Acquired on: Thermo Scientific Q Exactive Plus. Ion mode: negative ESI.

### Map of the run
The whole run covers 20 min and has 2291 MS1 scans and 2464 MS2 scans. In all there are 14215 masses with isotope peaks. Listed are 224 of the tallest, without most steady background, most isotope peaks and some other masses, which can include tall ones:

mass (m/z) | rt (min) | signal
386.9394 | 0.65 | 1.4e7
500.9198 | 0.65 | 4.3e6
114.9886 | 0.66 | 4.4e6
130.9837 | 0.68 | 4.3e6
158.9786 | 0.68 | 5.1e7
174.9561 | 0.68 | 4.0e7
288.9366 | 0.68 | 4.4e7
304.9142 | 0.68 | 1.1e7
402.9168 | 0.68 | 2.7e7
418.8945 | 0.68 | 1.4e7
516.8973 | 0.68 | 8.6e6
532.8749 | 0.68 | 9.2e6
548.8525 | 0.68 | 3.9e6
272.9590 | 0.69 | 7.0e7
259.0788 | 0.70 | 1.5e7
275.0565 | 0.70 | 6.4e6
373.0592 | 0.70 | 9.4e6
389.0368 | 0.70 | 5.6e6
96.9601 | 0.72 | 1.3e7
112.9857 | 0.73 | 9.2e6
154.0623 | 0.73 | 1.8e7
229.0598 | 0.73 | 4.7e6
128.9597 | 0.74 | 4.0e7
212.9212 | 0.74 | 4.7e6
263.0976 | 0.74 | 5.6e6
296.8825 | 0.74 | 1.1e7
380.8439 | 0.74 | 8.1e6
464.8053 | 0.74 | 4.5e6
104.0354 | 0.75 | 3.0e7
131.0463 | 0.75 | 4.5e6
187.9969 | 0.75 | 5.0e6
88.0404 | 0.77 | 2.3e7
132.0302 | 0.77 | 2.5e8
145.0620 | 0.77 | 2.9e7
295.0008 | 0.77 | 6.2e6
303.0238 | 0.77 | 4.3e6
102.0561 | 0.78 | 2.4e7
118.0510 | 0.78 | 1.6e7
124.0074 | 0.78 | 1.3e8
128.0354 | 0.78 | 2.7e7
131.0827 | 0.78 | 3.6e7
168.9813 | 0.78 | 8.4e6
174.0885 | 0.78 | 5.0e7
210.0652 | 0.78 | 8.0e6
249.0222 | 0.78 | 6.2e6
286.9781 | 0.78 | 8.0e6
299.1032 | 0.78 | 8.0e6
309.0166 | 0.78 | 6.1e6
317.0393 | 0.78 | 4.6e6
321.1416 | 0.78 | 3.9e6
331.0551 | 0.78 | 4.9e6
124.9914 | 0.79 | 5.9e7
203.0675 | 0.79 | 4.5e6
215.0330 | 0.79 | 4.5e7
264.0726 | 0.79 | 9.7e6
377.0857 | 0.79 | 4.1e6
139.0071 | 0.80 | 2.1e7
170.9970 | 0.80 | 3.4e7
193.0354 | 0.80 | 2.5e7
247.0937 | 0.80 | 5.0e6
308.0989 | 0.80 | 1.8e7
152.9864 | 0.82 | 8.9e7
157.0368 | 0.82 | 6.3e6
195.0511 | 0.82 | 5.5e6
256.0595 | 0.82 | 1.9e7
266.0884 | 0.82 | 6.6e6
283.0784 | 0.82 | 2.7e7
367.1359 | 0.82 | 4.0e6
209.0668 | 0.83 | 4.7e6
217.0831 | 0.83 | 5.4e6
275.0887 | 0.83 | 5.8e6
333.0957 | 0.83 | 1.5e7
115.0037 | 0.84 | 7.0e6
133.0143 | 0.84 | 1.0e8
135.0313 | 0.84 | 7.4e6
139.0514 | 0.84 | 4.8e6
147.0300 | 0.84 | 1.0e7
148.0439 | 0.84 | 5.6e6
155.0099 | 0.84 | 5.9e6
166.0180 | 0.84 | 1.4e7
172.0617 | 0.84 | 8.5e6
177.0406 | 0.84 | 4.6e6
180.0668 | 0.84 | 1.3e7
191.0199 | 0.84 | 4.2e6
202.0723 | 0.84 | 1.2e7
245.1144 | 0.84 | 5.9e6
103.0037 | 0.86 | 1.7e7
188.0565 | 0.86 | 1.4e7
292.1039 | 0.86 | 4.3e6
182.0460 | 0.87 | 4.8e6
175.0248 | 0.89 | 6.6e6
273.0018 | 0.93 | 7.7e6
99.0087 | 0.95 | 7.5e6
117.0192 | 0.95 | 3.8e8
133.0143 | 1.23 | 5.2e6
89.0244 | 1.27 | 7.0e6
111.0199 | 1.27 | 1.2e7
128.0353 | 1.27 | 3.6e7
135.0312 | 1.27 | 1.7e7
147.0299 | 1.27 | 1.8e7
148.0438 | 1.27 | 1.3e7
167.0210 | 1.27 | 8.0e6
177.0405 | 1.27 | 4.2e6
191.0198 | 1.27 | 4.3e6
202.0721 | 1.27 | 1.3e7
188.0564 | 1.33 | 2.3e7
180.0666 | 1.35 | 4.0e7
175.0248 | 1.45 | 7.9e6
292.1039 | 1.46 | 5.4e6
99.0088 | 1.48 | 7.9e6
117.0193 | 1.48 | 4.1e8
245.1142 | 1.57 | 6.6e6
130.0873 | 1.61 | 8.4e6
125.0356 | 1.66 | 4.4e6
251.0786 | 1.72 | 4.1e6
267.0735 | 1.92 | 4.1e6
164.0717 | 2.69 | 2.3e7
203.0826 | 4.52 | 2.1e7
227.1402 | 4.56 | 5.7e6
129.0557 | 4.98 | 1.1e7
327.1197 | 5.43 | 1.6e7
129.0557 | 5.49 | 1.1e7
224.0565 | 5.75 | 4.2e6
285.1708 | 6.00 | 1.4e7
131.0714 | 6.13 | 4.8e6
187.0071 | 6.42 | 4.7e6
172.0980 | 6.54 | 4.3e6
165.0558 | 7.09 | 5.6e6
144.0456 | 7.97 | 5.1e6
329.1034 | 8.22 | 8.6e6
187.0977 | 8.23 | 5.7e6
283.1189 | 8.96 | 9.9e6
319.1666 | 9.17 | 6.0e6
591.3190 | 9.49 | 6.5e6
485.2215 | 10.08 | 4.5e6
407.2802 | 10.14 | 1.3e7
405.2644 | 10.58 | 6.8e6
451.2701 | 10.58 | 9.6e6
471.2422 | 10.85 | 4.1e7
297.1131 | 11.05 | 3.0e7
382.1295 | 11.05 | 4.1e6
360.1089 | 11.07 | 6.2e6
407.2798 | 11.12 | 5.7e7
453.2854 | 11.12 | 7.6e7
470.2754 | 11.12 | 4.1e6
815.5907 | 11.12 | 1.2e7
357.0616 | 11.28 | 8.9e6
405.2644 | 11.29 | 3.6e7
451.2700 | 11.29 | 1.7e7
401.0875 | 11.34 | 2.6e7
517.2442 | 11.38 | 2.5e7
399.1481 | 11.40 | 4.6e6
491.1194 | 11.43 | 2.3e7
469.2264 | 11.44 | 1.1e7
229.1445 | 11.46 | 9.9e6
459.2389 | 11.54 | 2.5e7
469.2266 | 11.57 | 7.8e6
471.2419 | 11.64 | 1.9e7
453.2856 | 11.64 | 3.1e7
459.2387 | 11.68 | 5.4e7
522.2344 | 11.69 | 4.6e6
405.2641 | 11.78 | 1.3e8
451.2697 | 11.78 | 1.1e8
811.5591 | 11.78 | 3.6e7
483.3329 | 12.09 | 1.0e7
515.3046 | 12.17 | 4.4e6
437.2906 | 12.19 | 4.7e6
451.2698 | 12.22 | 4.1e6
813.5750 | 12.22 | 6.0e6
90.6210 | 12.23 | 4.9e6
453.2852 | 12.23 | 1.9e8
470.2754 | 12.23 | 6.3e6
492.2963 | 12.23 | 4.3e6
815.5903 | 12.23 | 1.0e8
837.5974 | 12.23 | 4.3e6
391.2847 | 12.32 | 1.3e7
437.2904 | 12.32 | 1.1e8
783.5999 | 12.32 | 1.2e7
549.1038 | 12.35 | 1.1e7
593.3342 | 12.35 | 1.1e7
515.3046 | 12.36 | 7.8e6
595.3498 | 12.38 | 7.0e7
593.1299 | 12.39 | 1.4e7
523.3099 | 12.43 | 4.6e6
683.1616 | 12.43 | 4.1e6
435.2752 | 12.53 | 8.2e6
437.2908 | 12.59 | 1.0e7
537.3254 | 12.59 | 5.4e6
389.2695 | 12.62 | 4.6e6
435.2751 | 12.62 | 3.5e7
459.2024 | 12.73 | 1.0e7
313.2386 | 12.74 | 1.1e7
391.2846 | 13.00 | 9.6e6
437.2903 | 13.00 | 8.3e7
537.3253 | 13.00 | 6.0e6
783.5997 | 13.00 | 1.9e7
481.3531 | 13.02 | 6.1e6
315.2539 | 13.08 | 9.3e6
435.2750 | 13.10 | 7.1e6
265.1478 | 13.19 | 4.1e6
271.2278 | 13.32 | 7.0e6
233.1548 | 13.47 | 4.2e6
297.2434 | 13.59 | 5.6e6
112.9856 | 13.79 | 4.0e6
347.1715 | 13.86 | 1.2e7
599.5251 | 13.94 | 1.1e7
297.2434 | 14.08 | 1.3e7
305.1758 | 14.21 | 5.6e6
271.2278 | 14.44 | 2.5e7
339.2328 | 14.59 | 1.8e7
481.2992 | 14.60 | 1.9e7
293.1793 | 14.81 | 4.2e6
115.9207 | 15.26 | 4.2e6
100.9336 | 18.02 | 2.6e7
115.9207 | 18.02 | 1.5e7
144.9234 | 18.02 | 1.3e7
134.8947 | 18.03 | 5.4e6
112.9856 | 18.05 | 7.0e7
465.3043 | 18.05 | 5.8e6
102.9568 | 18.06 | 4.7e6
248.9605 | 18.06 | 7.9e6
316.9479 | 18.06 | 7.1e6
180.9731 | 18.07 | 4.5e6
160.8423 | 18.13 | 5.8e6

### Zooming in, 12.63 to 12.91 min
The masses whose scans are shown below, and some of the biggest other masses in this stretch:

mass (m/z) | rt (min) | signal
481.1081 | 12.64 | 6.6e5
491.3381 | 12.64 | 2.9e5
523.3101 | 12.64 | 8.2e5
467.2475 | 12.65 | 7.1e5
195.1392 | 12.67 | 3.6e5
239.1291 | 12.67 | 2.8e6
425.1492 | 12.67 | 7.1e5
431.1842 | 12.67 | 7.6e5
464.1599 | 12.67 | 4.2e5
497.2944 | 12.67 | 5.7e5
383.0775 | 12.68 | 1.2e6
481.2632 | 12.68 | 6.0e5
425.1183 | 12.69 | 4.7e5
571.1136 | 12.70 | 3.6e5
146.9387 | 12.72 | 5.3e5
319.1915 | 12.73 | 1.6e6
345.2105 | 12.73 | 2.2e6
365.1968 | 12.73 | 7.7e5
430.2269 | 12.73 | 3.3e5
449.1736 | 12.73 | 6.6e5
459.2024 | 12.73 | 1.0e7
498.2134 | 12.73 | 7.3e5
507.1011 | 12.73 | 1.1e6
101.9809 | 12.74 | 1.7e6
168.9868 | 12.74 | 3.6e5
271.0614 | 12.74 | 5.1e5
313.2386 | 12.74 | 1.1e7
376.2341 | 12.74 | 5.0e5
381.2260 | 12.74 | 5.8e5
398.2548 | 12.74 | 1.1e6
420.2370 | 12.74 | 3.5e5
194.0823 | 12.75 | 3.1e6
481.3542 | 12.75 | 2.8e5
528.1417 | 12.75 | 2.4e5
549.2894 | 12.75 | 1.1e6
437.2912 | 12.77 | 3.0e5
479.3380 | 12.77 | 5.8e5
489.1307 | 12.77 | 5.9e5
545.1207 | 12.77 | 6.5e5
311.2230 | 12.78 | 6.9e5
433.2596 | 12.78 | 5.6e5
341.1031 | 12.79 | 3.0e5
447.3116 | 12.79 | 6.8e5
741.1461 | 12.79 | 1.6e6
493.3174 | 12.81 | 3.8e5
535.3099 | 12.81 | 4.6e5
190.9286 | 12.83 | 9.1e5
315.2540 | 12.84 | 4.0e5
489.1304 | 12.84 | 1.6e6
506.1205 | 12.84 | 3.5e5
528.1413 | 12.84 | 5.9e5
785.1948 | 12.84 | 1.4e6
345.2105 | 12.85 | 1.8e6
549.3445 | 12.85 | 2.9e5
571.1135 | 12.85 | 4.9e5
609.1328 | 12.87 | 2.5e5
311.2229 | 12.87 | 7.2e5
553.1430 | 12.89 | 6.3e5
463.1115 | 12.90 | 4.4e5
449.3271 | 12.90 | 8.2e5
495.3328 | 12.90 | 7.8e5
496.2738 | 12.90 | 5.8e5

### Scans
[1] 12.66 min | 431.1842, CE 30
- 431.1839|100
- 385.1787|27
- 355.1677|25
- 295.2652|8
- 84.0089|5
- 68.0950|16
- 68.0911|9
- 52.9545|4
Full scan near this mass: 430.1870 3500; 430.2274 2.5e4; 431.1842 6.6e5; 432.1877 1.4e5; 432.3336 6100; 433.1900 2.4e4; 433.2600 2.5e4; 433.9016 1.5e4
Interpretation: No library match. Formula: undetermined. Neutral losses: CH2O2 to 385.1787.

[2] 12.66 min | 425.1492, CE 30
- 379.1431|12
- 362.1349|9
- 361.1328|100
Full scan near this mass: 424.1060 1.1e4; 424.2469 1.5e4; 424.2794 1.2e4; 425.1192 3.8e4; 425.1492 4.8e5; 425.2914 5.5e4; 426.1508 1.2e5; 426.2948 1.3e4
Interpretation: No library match. Formula: undetermined. Neutral losses: CH2O2 to 379.1431, CH2O2 + H2O to 361.1328.

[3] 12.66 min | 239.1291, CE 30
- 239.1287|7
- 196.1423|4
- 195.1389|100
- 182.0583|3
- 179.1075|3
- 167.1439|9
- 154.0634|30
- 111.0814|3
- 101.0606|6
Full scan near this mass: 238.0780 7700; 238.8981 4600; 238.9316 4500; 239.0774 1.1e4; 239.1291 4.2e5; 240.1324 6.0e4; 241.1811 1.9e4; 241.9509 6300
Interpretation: C13H19O4-; most likely C13H20O4 as [M-H]-. No structure assigned.
Peaks:
  m/z 101.0606 C5H9O2-
  m/z 154.0634 C8H10O3-•
  m/z 167.1439 C11H19O- loss of C2O3
  m/z 195.1389 C12H19O2- loss of CO2
  m/z 239.1287 C13H19O4- precursor
Ranked candidates for C13H20O4 [M-H]-:
  CC(C)CC(=O)C1=C(O)C(CC(C)C)OC1=O: 7%
  CC(C)(C)C(=O)C1(O)OC(=O)C=C1C(C)(C)C (in silico): 7%
  not listed: 86%

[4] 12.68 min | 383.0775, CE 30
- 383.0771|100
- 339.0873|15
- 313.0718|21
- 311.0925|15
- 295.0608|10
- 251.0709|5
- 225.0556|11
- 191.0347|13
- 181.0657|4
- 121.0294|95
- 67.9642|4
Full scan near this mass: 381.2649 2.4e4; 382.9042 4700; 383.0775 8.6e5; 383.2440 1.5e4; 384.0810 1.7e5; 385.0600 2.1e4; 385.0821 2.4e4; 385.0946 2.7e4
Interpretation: C20H15O8-; most likely C20H16O8 as [M-H]-. No structure assigned.
Peaks:
  m/z 121.0294 C7H5O2-
  m/z 181.0657 C13H9O-
  m/z 191.0347 C10H7O4-
  m/z 225.0556 C14H9O3-
  m/z 251.0709 C16H11O3-
  m/z 295.0608 C17H11O5- loss of C3H4O3
  m/z 311.0925 C18H15O5- loss of C2O3
  m/z 313.0718 C17H13O6- loss of C3H2O2
  m/z 339.0873 C19H15O6- loss of CO2
  m/z 383.0771 C20H15O8- precursor
Ranked candidates for C20H16O8 [M-H]-:
  O=C1OCCOC(=O)c2ccc(cc2)C(=O)OCCOC(=O)c2ccc1cc2: 34%
  O=C1OCCOC(=O)c2ccccc2C(=O)OCCOC(=O)c2ccccc21: 15%
  O=C1OCCOC(=O)c2cccc(c2)C(=O)OCCOC(=O)c2cccc1c2: 9%
  not listed: 42%

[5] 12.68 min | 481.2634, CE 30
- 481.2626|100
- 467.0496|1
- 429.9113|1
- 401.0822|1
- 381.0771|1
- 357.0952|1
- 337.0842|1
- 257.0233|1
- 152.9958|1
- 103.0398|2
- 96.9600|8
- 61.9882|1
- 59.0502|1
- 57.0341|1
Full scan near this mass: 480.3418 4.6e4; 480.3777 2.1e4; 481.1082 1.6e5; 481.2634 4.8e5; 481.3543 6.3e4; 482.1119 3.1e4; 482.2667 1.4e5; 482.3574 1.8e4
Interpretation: Tentative composition C26H41O6S-.
Peaks:
  m/z 57.0341 C3H5O-
  m/z 59.0502 C3H7O-
  m/z 96.9600 HO4S-
  m/z 103.0398 C4H7O3-
  m/z 481.2626 C26H41O6S- precursor

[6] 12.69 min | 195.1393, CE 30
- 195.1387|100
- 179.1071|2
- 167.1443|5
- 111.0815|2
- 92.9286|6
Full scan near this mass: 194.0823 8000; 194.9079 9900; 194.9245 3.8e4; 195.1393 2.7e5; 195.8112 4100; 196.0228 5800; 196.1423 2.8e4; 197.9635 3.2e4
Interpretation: Comes out with scan 3, which has this ion among its fragments, so it may be a piece broken off in the ion source. From this scan alone: C12H19O2-; most likely C12H20O2 as [M-H]-. No structure assigned.
Peaks:
  m/z 111.0815 C7H11O- loss of C5H8O
  m/z 167.1443 C11H19O- loss of CO
  m/z 179.1071 C11H15O2- loss of CH4
  m/z 195.1387 C12H19O2- precursor

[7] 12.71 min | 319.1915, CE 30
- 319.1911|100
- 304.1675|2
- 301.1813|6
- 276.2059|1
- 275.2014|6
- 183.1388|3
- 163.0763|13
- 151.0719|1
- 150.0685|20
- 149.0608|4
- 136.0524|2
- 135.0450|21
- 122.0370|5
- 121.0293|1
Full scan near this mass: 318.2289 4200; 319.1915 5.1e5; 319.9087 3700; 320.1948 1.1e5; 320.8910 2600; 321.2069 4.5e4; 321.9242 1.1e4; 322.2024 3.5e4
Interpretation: The ion is C19H27O4-.
Peaks:
  m/z 121.0293 C7H5O2-
  m/z 122.0370 C7H6O2-•
  m/z 135.0450 C8H7O2-
  m/z 149.0608 C9H9O2-
  m/z 150.0685 C9H10O2-•
  m/z 163.0763 C10H11O2-
  m/z 183.1388 C11H19O2-
  m/z 275.2014 C18H27O2- loss of CO2
  m/z 301.1813 C19H25O3- loss of H2O
  m/z 319.1911 C19H27O4- precursor

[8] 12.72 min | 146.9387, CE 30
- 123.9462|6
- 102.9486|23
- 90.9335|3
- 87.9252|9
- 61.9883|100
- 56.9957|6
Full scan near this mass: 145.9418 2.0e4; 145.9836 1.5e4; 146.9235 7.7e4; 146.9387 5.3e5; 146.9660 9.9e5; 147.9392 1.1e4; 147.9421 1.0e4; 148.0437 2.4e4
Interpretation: Likely inorganic or metal-containing ion. A better scan would help confirm this. The spectrum may be mixed.

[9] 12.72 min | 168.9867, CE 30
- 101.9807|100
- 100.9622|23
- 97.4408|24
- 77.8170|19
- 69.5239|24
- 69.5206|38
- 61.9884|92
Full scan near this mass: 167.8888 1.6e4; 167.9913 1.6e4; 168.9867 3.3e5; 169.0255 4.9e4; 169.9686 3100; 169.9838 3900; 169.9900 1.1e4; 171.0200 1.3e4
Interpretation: Likely inorganic or metal-containing ion. A better scan would help confirm this.

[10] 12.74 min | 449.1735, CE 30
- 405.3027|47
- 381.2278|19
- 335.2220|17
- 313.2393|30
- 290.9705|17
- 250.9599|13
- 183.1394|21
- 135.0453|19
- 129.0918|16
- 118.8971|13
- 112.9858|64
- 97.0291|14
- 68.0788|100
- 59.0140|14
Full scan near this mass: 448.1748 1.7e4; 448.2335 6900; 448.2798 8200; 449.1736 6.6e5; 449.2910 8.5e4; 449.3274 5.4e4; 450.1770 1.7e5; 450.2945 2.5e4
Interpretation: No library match. Formula: undetermined.

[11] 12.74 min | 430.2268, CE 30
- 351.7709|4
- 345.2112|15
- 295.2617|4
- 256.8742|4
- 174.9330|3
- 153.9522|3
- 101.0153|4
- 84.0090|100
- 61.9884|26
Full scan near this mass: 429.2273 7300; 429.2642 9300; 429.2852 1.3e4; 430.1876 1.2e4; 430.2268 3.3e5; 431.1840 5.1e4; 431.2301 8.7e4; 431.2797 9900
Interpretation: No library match. Formula candidates: C21H36NO6S- 0.61. Under C21H36NO6S-: assigned ions: 345.2112 C18H33O4S-, 84.0090 C3H2NO2-.

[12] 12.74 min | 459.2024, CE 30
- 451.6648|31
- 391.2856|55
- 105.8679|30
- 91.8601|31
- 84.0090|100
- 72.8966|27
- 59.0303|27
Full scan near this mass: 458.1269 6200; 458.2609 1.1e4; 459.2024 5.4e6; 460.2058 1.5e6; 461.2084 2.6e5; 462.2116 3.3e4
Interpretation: Tentative composition C25H31O8-. A better scan would help confirm this. Much of the strong signal is not assigned to this ion.

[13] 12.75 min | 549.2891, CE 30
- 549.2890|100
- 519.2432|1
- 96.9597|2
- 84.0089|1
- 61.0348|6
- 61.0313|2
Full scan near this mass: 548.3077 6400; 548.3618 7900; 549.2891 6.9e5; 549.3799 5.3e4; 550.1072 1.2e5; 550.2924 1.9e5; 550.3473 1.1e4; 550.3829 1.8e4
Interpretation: Tentative composition C30H45O7S-.

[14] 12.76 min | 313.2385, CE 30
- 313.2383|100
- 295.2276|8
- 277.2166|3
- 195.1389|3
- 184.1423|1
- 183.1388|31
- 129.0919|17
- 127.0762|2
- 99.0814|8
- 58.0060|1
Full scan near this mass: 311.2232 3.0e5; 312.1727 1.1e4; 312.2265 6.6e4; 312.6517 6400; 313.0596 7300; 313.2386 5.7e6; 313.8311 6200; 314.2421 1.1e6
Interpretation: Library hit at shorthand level: FA 18:1;O2 | C18H34O4 | [M-H]-. Only the carbons, unsaturation and extra oxygens of the chain are known. Belongs to fatty acid.
Peaks:
  m/z 99.0814 C6H11O-
  m/z 127.0762 C7H11O2-
  m/z 129.0919 C7H13O2-
  m/z 183.1388 C11H19O2-
  m/z 195.1389 C12H19O2-
  m/z 277.2166 C18H29O2- loss of 2 H2O
  m/z 295.2276 C18H31O3- loss of H2O
  m/z 313.2383 C18H33O4- precursor

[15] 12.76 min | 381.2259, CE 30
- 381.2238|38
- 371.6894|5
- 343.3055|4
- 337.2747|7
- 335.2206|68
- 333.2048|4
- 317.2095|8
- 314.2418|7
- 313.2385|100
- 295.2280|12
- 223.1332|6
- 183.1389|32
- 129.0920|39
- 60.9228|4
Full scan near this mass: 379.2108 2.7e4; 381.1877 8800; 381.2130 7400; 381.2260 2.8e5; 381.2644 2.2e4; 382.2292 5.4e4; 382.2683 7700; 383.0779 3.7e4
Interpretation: Elutes with scan 14, and the two masses fit one molecule, C18H34O4, as [M-H]- there and [M-H+HCOONa]- here. That would make the ion C19H34NaO6-.
Peaks:
  m/z 129.0920 C7H13O2-
  m/z 183.1389 C11H19O2-
  m/z 223.1332 C13H19O3-
  m/z 295.2280 C18H31O3- loss of CH3NaO3
  m/z 313.2385 C18H33O4- loss of CHNaO2
  m/z 317.2095 C18H30NaO3- loss of CH2O2 + H2O
  m/z 333.2048 C18H30NaO4- loss of CH4O2
  m/z 335.2206 C18H32NaO4- loss of CH2O2
  m/z 381.2238 C19H34NaO6- precursor

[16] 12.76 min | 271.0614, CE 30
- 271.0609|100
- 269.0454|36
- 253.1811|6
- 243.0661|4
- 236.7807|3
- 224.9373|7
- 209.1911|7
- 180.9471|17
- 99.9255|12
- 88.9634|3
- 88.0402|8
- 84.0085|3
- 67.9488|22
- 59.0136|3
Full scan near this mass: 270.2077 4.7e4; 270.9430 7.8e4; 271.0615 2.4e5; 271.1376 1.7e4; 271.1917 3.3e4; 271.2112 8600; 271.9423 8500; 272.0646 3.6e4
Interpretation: C15H11O5-; most likely C15H12O5 as [M-H]-. No structure assigned.

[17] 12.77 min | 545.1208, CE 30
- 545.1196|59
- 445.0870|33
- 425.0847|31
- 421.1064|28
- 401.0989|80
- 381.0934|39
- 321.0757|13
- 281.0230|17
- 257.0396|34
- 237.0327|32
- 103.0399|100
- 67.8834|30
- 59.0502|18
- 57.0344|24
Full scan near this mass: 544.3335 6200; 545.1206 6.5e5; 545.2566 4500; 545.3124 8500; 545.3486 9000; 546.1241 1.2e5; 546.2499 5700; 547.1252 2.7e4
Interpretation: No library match. Formula: undetermined.

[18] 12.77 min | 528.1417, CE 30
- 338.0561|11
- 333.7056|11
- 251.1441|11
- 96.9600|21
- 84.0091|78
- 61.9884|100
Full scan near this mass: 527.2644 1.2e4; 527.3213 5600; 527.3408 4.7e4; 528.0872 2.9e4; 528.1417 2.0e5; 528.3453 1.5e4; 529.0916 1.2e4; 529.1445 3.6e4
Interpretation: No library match. Formula: undetermined.

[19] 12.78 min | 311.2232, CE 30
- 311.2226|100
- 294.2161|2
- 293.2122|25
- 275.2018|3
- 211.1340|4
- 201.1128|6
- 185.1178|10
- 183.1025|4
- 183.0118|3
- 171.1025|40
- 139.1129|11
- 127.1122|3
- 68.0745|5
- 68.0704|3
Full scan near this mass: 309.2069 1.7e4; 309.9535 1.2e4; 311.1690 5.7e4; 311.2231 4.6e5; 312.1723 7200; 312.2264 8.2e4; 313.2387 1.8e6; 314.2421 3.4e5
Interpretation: The ion is C18H31O4-.
Peaks:
  m/z 127.1122 C8H15O-
  m/z 139.1129 C9H15O-
  m/z 171.1025 C9H15O3-
  m/z 183.1025 C10H15O3-
  m/z 185.1178 C10H17O3-
  m/z 201.1128 C10H17O4-
  m/z 211.1340 C12H19O3-
  m/z 275.2018 C18H27O2- loss of 2 H2O
  m/z 293.2122 C18H29O3- loss of H2O
  m/z 311.2226 C18H31O4- precursor

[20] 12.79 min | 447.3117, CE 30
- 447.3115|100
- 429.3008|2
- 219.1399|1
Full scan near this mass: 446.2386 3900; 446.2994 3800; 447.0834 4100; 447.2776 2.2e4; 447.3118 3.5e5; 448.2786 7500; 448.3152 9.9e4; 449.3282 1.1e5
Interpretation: C27H43O5-; most likely C27H44O5 as [M-H]-. No structure assigned. Likely class: Steroids and steroid derivatives. A better scan would help confirm this.
Peaks:
  m/z 429.3008 C27H41O4- loss of H2O
  m/z 447.3115 C27H43O5- precursor
Ranked candidates for C27H44O5 [M-H]-:
  CC(C)CCCC(C)C1CCC2(O)C3=CC(=O)C4(O)CC(O)C(O)CC4(C)C3CCC12C: 21%
  CC(CCC(O)C(C)(C)O)C1CCC2C3C(O)CC4=CC(=O)CCC4(C)C3CC(O)C12C: 6%
  CC(C)=CCC(O)C(C)C1CCC2(O)C3=CC(O)C4CC(O)C(O)CC4(C)C3CCC12C: 6%
  C=C(C)CCC(O)C(C)C1CCC2(O)C3=CC(O)C4CC(O)C(O)CC4(C)C3CCC12C: 6%
  not listed: 61%

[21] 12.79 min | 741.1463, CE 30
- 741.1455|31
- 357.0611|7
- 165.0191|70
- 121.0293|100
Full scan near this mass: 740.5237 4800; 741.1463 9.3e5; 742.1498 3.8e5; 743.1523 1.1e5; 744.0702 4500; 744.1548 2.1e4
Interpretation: Tentatively O=C(O)c1ccc(C(=O)OCCOC(=O)c2ccc(C(=O)OCCOC(=O)c3ccc(C(=O)OCCOC(=O)c4ccc(C(=O)O)cc4)cc3)cc2)cc1 (C38H30O16, [M-H]-).
Peaks:
  m/z 121.0293 C7H5O2-
  m/z 165.0191 C8H5O4-
  m/z 357.0611 C18H13O8-
  m/z 741.1455 C38H29O16- precursor
Ranked candidates for C38H30O16 [M-H]-:
  O=C(O)c1ccc(C(=O)OCCOC(=O)c2ccc(C(=O)OCCOC(=O)c3ccc(C(=O)OCCOC(=O)c4ccc(C(=O)O)cc4)cc3)cc2)cc1: 56%
  O=C(O)c1cccc(C(=O)OCCOC(=O)c2cccc(C(=O)OCCOC(=O)c3cccc(C(=O)OCCOC(=O)c4cccc(C(=O)O)c4)c3)c2)c1 (in silico): 3%
  not listed: 41%

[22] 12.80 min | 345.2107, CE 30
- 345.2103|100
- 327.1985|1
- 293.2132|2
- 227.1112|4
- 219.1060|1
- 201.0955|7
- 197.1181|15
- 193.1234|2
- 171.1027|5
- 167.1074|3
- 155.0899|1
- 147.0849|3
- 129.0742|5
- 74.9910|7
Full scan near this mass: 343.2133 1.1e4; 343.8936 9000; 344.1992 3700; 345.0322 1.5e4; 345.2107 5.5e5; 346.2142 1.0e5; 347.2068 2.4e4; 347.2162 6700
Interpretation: C18H33O4S-; most likely C18H34O4S as [M-H]-. No structure assigned. Likely class: Fatty Acyls.
Peaks:
  m/z 74.9910 C2H3OS-
  m/z 129.0742 C7H13S-
  m/z 147.0849 C7H15OS-
  m/z 155.0899 C9H15S-
  m/z 167.1074 C10H15O2-
  m/z 171.1027 C9H15O3-
  m/z 193.1234 C12H17O2-
  m/z 197.1181 C11H17O3-
  m/z 201.0955 C10H17O2S-
  m/z 219.1060 C10H19O3S-
  m/z 227.1112 C12H19O2S-
  m/z 327.1985 C18H31O3S- loss of H2O
  m/z 345.2103 C18H33O4S- precursor

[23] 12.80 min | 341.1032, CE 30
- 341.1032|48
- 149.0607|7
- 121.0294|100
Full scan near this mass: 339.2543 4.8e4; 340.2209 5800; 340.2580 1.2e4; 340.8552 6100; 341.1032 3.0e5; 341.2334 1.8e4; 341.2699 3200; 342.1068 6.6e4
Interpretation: C19H17O6-; most likely C19H18O6 as [M-H]-. No structure assigned.
Peaks:
  m/z 121.0294 C7H5O2-
  m/z 149.0607 C9H9O2-
  m/z 341.1032 C19H17O6- precursor

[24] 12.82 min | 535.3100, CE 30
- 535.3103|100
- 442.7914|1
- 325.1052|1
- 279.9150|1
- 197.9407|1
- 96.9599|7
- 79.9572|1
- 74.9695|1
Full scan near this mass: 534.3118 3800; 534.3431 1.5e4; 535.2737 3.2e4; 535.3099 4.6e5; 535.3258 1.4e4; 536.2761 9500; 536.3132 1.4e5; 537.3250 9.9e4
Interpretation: Tentative composition C30H47O6S-.
Peaks:
  m/z 96.9599 HO4S-
  m/z 535.3103 C30H47O6S- precursor

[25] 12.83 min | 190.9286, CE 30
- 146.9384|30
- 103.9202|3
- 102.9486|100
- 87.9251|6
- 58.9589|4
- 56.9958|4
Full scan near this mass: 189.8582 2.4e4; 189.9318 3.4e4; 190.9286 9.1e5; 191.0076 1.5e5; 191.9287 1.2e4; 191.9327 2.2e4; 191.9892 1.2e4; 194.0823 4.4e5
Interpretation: Likely inorganic or metal-containing ion.

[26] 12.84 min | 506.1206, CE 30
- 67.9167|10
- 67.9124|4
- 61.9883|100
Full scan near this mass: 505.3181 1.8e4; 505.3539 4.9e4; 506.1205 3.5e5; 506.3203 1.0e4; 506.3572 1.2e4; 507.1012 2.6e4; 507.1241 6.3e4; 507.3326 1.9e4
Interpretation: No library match. Formula candidates: C25H20N3O9- 0.45.

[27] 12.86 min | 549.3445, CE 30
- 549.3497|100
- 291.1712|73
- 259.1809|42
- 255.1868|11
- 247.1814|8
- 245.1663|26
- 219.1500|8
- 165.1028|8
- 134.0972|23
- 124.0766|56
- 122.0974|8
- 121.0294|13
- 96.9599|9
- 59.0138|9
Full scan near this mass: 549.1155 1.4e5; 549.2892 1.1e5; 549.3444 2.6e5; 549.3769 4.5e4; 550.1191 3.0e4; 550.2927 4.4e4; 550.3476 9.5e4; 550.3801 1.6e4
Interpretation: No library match. Formula candidates: C32H45N4O4- 0.34. The spectrum may be mixed.

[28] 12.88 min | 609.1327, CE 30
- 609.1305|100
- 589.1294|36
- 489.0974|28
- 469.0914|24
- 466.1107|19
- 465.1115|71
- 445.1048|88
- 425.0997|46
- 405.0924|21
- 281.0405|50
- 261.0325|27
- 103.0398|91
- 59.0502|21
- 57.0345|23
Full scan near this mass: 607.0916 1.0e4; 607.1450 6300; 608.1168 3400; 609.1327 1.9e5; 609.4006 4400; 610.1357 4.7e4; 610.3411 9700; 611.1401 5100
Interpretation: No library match. Formula: undetermined.

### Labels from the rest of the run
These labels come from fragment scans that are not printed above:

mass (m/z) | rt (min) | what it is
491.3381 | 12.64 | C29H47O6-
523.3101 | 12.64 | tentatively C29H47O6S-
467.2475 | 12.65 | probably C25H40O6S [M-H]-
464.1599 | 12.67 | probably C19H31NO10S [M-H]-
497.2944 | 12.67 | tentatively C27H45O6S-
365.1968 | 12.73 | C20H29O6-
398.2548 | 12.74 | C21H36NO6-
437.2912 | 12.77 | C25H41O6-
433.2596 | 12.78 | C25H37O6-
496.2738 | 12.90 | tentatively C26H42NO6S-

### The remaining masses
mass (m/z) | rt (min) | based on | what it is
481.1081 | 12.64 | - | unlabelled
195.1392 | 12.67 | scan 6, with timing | C12H19O2-, probably an in-source fragment of the molecule that gives 239.1291 (C13H20O4)
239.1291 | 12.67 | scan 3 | probably C13H20O4 [M-H]-
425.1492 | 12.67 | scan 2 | unlabelled
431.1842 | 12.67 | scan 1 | unlabelled
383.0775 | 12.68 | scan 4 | probably C20H16O8 [M-H]-
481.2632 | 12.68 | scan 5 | tentatively C26H41O6S-
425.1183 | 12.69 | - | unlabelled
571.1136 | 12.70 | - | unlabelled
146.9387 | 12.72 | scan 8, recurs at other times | probably an inorganic or metal-containing ion (perhaps background, or a peak's tail)
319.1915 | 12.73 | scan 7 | C19H27O4-
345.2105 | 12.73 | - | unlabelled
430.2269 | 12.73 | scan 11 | unlabelled
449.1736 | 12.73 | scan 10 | unlabelled
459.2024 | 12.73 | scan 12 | tentatively C25H31O8- (the spectrum may be mixed)
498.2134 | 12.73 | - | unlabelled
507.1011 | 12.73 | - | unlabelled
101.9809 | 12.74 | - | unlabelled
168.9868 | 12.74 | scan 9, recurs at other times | probably an inorganic or metal-containing ion (perhaps background, or a peak's tail)
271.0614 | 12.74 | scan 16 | probably C15H12O5 [M-H]-
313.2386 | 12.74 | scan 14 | putatively FA 18:1;O2, C18H34O4 [M-H]-
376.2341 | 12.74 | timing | probably [M+NO3]- of the molecule that gives 313.2386 (putatively FA 18:1;O2)
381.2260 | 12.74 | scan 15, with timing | probably [M-H+HCOONa]- of the molecule that gives 313.2386 (putatively FA 18:1;O2)
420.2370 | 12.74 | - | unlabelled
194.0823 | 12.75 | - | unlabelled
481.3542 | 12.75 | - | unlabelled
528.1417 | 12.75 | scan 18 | unlabelled
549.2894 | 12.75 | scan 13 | tentatively C30H45O7S-
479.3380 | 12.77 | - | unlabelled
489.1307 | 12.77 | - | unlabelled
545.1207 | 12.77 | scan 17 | unlabelled
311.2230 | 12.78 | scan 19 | C18H31O4-
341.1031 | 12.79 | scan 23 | probably C19H18O6 [M-H]-
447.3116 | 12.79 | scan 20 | probably C27H44O5 [M-H]-
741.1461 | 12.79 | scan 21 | tentatively O=C(O)c1ccc(C(=O)OCCOC(=O)c2ccc(C(=O)OCCOC(=O)c3ccc(C(=O)OCCOC(=O)c4ccc(C(=O)O)cc4)cc3)cc2)cc1, C38H30O16 [M-H]-, usually a lab contaminant
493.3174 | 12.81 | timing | probably [M+HCOO]- of the molecule that gives 447.3116 (C27H44O5)
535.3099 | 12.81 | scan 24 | tentatively C30H47O6S-
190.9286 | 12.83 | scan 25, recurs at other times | probably an inorganic or metal-containing ion (perhaps background, or a peak's tail)
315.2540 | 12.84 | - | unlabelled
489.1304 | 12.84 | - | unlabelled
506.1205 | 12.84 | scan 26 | unlabelled
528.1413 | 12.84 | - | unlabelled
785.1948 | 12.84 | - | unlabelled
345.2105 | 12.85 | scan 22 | probably C18H34O4S [M-H]-
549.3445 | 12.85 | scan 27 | unlabelled
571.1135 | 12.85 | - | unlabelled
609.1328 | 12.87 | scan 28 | unlabelled
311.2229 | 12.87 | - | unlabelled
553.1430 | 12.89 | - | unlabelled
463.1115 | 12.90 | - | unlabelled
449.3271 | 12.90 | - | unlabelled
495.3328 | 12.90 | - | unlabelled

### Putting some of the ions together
- At 12.67 min, 2 masses probably come from one molecule, C13H20O4: 239.1291 [M-H]- and 195.1392 fragment.
- At 12.74 min, 3 masses probably come from one molecule, putatively FA 18:1;O2 (C18H34O4): 313.2386 [M-H]-, 376.2341 [M+NO3]- and 381.2260 [M-H+HCOONa]-.
- At 12.79 min, 2 masses probably come from one molecule, C27H44O5: 447.3116 [M-H]- and 493.3174 [M+HCOO]-.